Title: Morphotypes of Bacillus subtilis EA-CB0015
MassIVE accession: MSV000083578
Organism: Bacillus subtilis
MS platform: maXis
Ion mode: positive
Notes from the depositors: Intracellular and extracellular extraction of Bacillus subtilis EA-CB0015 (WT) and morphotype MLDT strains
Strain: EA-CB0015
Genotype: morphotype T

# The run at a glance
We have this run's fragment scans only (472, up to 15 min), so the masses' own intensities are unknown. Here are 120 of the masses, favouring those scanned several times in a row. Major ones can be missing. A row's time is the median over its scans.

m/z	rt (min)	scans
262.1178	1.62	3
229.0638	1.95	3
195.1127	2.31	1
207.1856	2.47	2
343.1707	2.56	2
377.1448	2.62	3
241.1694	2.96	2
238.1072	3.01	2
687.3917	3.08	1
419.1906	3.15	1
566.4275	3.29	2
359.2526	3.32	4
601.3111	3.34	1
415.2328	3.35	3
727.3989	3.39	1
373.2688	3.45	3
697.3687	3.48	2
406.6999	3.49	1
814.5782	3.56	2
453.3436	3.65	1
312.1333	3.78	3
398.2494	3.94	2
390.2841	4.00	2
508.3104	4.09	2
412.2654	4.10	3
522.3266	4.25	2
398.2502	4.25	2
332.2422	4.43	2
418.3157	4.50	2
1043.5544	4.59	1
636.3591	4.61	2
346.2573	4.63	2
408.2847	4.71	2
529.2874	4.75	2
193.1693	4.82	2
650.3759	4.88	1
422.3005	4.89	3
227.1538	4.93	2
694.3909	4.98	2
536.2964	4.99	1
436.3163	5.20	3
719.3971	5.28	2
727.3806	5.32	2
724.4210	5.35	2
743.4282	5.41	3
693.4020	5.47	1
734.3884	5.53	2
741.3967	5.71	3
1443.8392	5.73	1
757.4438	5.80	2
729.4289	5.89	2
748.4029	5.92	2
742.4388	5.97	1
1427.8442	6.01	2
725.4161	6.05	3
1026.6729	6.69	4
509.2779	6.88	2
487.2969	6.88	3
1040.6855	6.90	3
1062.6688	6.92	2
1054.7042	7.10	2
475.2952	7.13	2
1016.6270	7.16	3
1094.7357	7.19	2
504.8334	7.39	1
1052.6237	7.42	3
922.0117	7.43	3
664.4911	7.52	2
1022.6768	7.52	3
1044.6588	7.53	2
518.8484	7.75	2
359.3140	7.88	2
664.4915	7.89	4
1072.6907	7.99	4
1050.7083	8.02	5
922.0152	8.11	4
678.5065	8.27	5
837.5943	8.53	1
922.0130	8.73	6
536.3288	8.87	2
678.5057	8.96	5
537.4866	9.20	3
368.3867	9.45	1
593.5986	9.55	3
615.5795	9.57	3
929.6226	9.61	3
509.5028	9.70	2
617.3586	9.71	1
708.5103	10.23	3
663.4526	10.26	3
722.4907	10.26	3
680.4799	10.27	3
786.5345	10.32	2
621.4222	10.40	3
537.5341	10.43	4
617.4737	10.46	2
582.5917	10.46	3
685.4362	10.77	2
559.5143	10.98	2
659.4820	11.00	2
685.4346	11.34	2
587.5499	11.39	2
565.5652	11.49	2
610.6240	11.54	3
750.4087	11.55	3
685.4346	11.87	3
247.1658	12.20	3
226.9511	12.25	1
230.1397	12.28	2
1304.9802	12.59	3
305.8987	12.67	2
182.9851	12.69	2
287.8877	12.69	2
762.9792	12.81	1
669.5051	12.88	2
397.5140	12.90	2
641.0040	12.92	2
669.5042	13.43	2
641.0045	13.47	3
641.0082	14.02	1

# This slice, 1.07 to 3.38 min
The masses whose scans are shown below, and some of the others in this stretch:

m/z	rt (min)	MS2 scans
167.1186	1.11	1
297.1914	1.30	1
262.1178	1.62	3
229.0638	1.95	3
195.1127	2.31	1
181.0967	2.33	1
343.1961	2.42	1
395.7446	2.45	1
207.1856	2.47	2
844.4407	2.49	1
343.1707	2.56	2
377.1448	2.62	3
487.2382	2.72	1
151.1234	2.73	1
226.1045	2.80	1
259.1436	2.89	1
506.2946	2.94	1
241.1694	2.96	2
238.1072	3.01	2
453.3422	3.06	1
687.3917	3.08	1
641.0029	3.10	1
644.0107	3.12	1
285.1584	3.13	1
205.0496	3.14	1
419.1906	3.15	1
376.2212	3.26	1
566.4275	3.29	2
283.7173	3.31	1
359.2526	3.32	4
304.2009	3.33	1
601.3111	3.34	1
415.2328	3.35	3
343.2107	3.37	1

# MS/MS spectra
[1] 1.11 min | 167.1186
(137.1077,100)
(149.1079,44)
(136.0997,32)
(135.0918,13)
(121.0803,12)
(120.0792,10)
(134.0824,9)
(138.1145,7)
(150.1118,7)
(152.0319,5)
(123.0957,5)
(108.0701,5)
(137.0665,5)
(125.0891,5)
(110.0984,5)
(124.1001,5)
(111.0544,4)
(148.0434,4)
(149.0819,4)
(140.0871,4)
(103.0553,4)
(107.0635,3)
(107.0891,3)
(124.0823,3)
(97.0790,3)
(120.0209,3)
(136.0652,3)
C9H15N2O+; most likely C9H14N2O as [M+H]+. No structure assigned. Estimated probability 0.96. Class: Diazines.
Possible structures for C9H14N2O [M+H]+ (probability): 2-(3,5,6-trimethylpyrazin-2-yl)ethanol, Cc1nc(C)c(CCO)nc1C (0.18); none of these (0.82)

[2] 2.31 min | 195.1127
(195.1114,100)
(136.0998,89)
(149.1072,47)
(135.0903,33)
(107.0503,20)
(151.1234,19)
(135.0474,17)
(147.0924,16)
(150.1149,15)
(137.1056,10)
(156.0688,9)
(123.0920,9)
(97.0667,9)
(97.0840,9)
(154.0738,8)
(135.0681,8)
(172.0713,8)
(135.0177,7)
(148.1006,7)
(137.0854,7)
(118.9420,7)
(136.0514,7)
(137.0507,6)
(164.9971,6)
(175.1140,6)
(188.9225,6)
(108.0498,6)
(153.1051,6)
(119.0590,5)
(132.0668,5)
Peaks explained: 151.1234 C9H15N2+, 149.1072 C9H13N2+, 107.0503 C7H7O+. C10H15N2O2+; most likely C10H14N2O2 as [M+H]+. No structure assigned. Estimated probability 0.91.

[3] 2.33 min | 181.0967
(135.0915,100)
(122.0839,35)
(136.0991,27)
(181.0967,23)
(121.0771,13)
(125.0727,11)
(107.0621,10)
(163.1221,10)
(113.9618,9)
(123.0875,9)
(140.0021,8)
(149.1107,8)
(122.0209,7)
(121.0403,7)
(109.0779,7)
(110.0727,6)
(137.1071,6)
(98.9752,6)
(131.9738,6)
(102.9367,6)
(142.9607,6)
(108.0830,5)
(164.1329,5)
Composition C9H13N2O2+; not identified further. Estimated probability 0.99.

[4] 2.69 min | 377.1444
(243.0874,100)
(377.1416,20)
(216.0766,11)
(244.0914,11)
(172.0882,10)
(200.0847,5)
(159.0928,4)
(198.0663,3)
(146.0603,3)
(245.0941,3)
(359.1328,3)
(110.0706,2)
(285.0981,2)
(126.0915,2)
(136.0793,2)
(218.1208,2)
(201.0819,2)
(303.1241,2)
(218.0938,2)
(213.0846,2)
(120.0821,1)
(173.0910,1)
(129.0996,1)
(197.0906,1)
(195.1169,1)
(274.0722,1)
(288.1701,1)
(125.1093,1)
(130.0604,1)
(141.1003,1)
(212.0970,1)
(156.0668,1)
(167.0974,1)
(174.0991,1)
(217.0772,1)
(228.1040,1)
Peaks explained: 216.0766 C11H10N3O2+, 172.0882 C10H10N3+. Best structure, with high confidence: Riboflavin, Cc1cc2nc3c(=O)[nH]c(=O)nc-3n(CC(O)C(O)C(O)CO)c2cc1C (C17H20N4O6, [M+H]+). Estimated probability 0.92.
Possible structures for C17H20N4O6 [M+H]+ (probability): Riboflavin, Cc1cc2nc3c(=O)[nH]c(=O)nc-3n(CC(O)C(O)C(O)CO)c2cc1C (0.92); none of these (0.08)

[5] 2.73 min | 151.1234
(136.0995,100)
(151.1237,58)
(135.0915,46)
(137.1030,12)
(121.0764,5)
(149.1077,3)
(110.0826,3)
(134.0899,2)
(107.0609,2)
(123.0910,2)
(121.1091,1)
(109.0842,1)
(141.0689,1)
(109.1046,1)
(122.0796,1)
C9H15N2+; most likely C9H14N2 as [M+H]+. No structure assigned. Estimated probability 0.99. Class: Diazines.
Possible structures for C9H14N2 [M+H]+ (probability): 2-ethyl-3,5,6-trimethylpyrazine, CCc1nc(C)c(C)nc1C (0.15); 3,5-diethyl-2-methylpyrazine, CCc1cnc(C)c(CC)n1 (0.07); Diethylmethyl pyrazine, CCc1ncc(C)nc1CC (0.06); 2,5-diethyl-3-methylpyrazine, CCc1cnc(CC)c(C)n1 (0.04); none of these (0.68)

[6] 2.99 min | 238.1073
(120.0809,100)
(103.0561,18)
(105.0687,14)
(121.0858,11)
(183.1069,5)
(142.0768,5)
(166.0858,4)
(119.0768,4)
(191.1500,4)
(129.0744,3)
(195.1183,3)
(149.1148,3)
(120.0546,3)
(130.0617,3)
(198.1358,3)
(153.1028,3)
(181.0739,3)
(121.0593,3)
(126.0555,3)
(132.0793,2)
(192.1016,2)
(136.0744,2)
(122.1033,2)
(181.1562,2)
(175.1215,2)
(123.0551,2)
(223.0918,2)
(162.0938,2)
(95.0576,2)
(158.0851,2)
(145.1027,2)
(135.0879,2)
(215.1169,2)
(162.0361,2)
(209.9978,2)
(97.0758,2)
C12H16NO4+; most likely C12H15NO4 as [M+H]+. No structure assigned. This scan alone may not settle the call. Estimated probability 0.80.

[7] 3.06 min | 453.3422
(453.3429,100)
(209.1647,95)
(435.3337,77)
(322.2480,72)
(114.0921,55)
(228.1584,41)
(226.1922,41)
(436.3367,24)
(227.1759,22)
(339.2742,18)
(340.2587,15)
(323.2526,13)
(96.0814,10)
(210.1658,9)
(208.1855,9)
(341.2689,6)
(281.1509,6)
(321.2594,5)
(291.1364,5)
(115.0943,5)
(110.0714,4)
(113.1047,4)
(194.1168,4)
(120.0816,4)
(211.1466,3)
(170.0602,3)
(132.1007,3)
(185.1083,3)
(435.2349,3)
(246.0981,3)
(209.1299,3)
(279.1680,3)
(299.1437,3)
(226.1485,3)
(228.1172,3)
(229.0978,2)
Peaks explained: 435.3337 C24H43N4O3+, 322.2480 C18H32N3O2+, 209.1647 C12H21N2O+. Composition C24H45N4O4+; not identified further. Estimated probability 0.99. Class: Lactams.

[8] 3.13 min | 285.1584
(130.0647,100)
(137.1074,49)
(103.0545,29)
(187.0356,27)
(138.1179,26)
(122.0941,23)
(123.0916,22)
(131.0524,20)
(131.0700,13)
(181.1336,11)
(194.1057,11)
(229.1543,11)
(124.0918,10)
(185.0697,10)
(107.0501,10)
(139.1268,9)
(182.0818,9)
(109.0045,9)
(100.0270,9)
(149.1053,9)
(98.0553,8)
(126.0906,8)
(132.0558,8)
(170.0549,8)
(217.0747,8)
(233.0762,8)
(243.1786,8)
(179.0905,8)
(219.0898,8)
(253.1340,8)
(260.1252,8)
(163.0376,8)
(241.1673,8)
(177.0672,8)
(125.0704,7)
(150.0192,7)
C17H21N2O2+; most likely C17H20N2O2 as [M+H]+. No structure assigned. This scan alone may not settle the call. Estimated probability 0.81.
Possible structures for C17H20N2O2 [M+H]+ (probability): tropicamide, CCN(Cc1ccncc1)C(=O)C(CO)c1ccccc1 (0.13); none of these (0.87)

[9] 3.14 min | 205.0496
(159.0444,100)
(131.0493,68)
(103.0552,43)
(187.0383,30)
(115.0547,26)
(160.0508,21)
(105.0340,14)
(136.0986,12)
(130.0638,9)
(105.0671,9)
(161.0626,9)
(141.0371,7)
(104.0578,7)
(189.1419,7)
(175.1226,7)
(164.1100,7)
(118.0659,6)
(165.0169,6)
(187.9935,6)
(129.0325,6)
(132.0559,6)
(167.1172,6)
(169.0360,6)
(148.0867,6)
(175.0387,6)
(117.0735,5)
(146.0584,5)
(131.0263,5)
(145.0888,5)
Fragment formulas: 159.0444 C10H7O2+, 131.0493 C9H7O+. C11H9O4+; most likely C11H8O4 as [M+H]+. No structure assigned. Estimated probability 0.93.

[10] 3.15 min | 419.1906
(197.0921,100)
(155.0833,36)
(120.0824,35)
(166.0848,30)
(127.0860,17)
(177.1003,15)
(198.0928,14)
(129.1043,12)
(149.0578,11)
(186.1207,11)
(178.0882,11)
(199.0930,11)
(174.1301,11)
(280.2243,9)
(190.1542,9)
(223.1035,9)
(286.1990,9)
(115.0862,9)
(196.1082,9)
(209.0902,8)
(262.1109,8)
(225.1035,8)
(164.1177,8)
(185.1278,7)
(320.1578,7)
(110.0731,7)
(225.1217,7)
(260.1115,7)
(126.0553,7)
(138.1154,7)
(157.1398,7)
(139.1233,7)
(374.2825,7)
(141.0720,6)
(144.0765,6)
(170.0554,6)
Low-mass fragments fit 170.0554 C6H8N3O3+, 139.1233 C8H15N2+, 115.0862 C5H11N2O+.

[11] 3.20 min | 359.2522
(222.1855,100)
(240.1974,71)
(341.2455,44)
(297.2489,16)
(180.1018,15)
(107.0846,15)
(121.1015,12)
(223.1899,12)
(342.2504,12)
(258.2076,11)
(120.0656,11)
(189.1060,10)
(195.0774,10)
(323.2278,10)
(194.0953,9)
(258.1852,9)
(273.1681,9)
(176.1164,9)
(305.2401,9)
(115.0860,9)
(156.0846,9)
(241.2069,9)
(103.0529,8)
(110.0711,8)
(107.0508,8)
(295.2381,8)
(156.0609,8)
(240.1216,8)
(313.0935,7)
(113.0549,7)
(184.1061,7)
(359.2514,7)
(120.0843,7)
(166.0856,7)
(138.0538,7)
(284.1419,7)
Candidate ion formulas, none certain: C18H35N2O5+ 0.78. Top candidate: [M+H]+ of C18H34N2O5. Low-mass fragments fit 121.1015 C9H13+, 120.0656 C4H10NO3+, 115.0860 C5H11N2O+.

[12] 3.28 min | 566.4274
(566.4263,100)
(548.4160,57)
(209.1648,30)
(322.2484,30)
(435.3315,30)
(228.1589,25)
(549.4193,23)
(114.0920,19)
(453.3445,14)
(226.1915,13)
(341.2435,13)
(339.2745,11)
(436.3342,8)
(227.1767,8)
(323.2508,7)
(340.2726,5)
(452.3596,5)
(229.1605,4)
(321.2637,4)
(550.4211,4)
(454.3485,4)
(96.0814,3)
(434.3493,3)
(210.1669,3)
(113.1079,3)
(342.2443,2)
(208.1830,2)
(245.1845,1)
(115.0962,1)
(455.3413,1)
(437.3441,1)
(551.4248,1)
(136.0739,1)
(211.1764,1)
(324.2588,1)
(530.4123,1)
C30H56N5O5+; most likely C30H55N5O5 as [M+H]+. No structure assigned. Estimated probability 0.84.
Possible structures for C30H55N5O5 [M+H]+ (probability): O=C1CCCCCNC(=O)CCCCCNC(=O)CCCCCNC(=O)CCCCCNC(=O)CCCCCN1 (0.45); none of these (0.55)

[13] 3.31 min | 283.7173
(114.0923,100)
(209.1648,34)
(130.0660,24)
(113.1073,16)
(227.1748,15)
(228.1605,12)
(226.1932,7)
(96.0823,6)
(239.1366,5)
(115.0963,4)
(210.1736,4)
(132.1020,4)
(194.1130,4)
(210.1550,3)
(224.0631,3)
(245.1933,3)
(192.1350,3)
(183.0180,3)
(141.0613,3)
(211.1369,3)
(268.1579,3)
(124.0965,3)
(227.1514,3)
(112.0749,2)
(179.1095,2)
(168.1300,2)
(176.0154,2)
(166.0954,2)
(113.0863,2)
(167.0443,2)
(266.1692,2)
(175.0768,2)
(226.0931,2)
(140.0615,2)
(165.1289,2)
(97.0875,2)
Unknown.

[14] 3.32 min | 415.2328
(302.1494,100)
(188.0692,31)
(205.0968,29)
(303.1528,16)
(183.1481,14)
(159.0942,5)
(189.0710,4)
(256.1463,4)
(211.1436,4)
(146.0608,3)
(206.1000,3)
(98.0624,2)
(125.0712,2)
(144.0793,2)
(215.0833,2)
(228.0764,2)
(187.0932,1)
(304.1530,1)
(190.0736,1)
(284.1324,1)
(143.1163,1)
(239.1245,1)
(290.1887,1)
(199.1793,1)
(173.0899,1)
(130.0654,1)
[M+H]+ of C22H30N4O4; a weak lead is CCC(C)C(N)C(=O)N1CCCC1C(=O)NC(Cc1c[nH]c2ccccc12)C(=O)O or something close to it. Estimated probability 0.52. Class: Carboxylic acids and derivatives.
Possible structures for C22H30N4O4 [M+H]+ (probability): CCC(C)C(N)C(=O)N1CCCC1C(=O)NC(Cc1c[nH]c2ccccc12)C(=O)O (0.24); CC(C)CC(N)C(=O)N1CCCC1C(=O)NC(Cc1c[nH]c2ccccc12)C(=O)O (0.16); none of these (0.60)

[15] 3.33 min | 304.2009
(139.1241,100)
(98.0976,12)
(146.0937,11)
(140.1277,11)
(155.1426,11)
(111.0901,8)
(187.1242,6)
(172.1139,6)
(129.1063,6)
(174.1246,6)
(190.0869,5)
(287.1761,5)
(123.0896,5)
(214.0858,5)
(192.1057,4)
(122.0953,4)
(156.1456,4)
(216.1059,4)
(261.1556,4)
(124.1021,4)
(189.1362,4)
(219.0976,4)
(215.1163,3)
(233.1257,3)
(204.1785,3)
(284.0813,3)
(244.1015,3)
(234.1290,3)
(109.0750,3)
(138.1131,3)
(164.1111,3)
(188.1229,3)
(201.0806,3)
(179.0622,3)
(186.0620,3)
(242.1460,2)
Assigned ions: 139.1241 C8H15N2+, 98.0976 C6H12N+. C17H26N3O2+; most likely C17H25N3O2 as [M+H]+. No structure assigned. Estimated probability 0.80.

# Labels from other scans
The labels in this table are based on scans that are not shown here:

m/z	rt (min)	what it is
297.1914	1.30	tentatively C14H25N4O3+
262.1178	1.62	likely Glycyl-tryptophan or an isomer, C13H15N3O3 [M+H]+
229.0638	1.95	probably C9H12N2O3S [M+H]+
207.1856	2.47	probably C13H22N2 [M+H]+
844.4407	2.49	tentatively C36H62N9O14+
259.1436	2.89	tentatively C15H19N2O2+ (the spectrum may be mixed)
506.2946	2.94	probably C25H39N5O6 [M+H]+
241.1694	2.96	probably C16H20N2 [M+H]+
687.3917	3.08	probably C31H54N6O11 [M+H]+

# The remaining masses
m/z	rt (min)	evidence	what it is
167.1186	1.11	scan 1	probably C9H14N2O [M+H]+
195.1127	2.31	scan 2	probably C10H14N2O2 [M+H]+
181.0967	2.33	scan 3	C9H13N2O2+
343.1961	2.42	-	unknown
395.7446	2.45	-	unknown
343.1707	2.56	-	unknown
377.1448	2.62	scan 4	Riboflavin, C17H20N4O6 [M+H]+
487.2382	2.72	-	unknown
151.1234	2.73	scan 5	probably C9H14N2 [M+H]+
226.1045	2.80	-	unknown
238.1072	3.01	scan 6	probably C12H15NO4 [M+H]+
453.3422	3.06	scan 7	C24H45N4O4+
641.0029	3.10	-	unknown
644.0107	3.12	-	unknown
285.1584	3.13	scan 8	probably C17H20N2O2 [M+H]+
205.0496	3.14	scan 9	probably C11H8O4 [M+H]+
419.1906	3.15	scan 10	unknown
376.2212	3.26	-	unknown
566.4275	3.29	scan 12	probably C30H55N5O5 [M+H]+
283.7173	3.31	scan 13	unknown
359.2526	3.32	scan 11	unknown
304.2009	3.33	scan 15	probably C17H25N3O2 [M+H]+
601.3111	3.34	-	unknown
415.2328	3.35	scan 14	tentatively CCC(C)C(N)C(=O)N1CCCC1C(=O)NC(Cc1c[nH]c2ccccc12)C(=O)O or an isomer, C22H30N4O4 [M+H]+
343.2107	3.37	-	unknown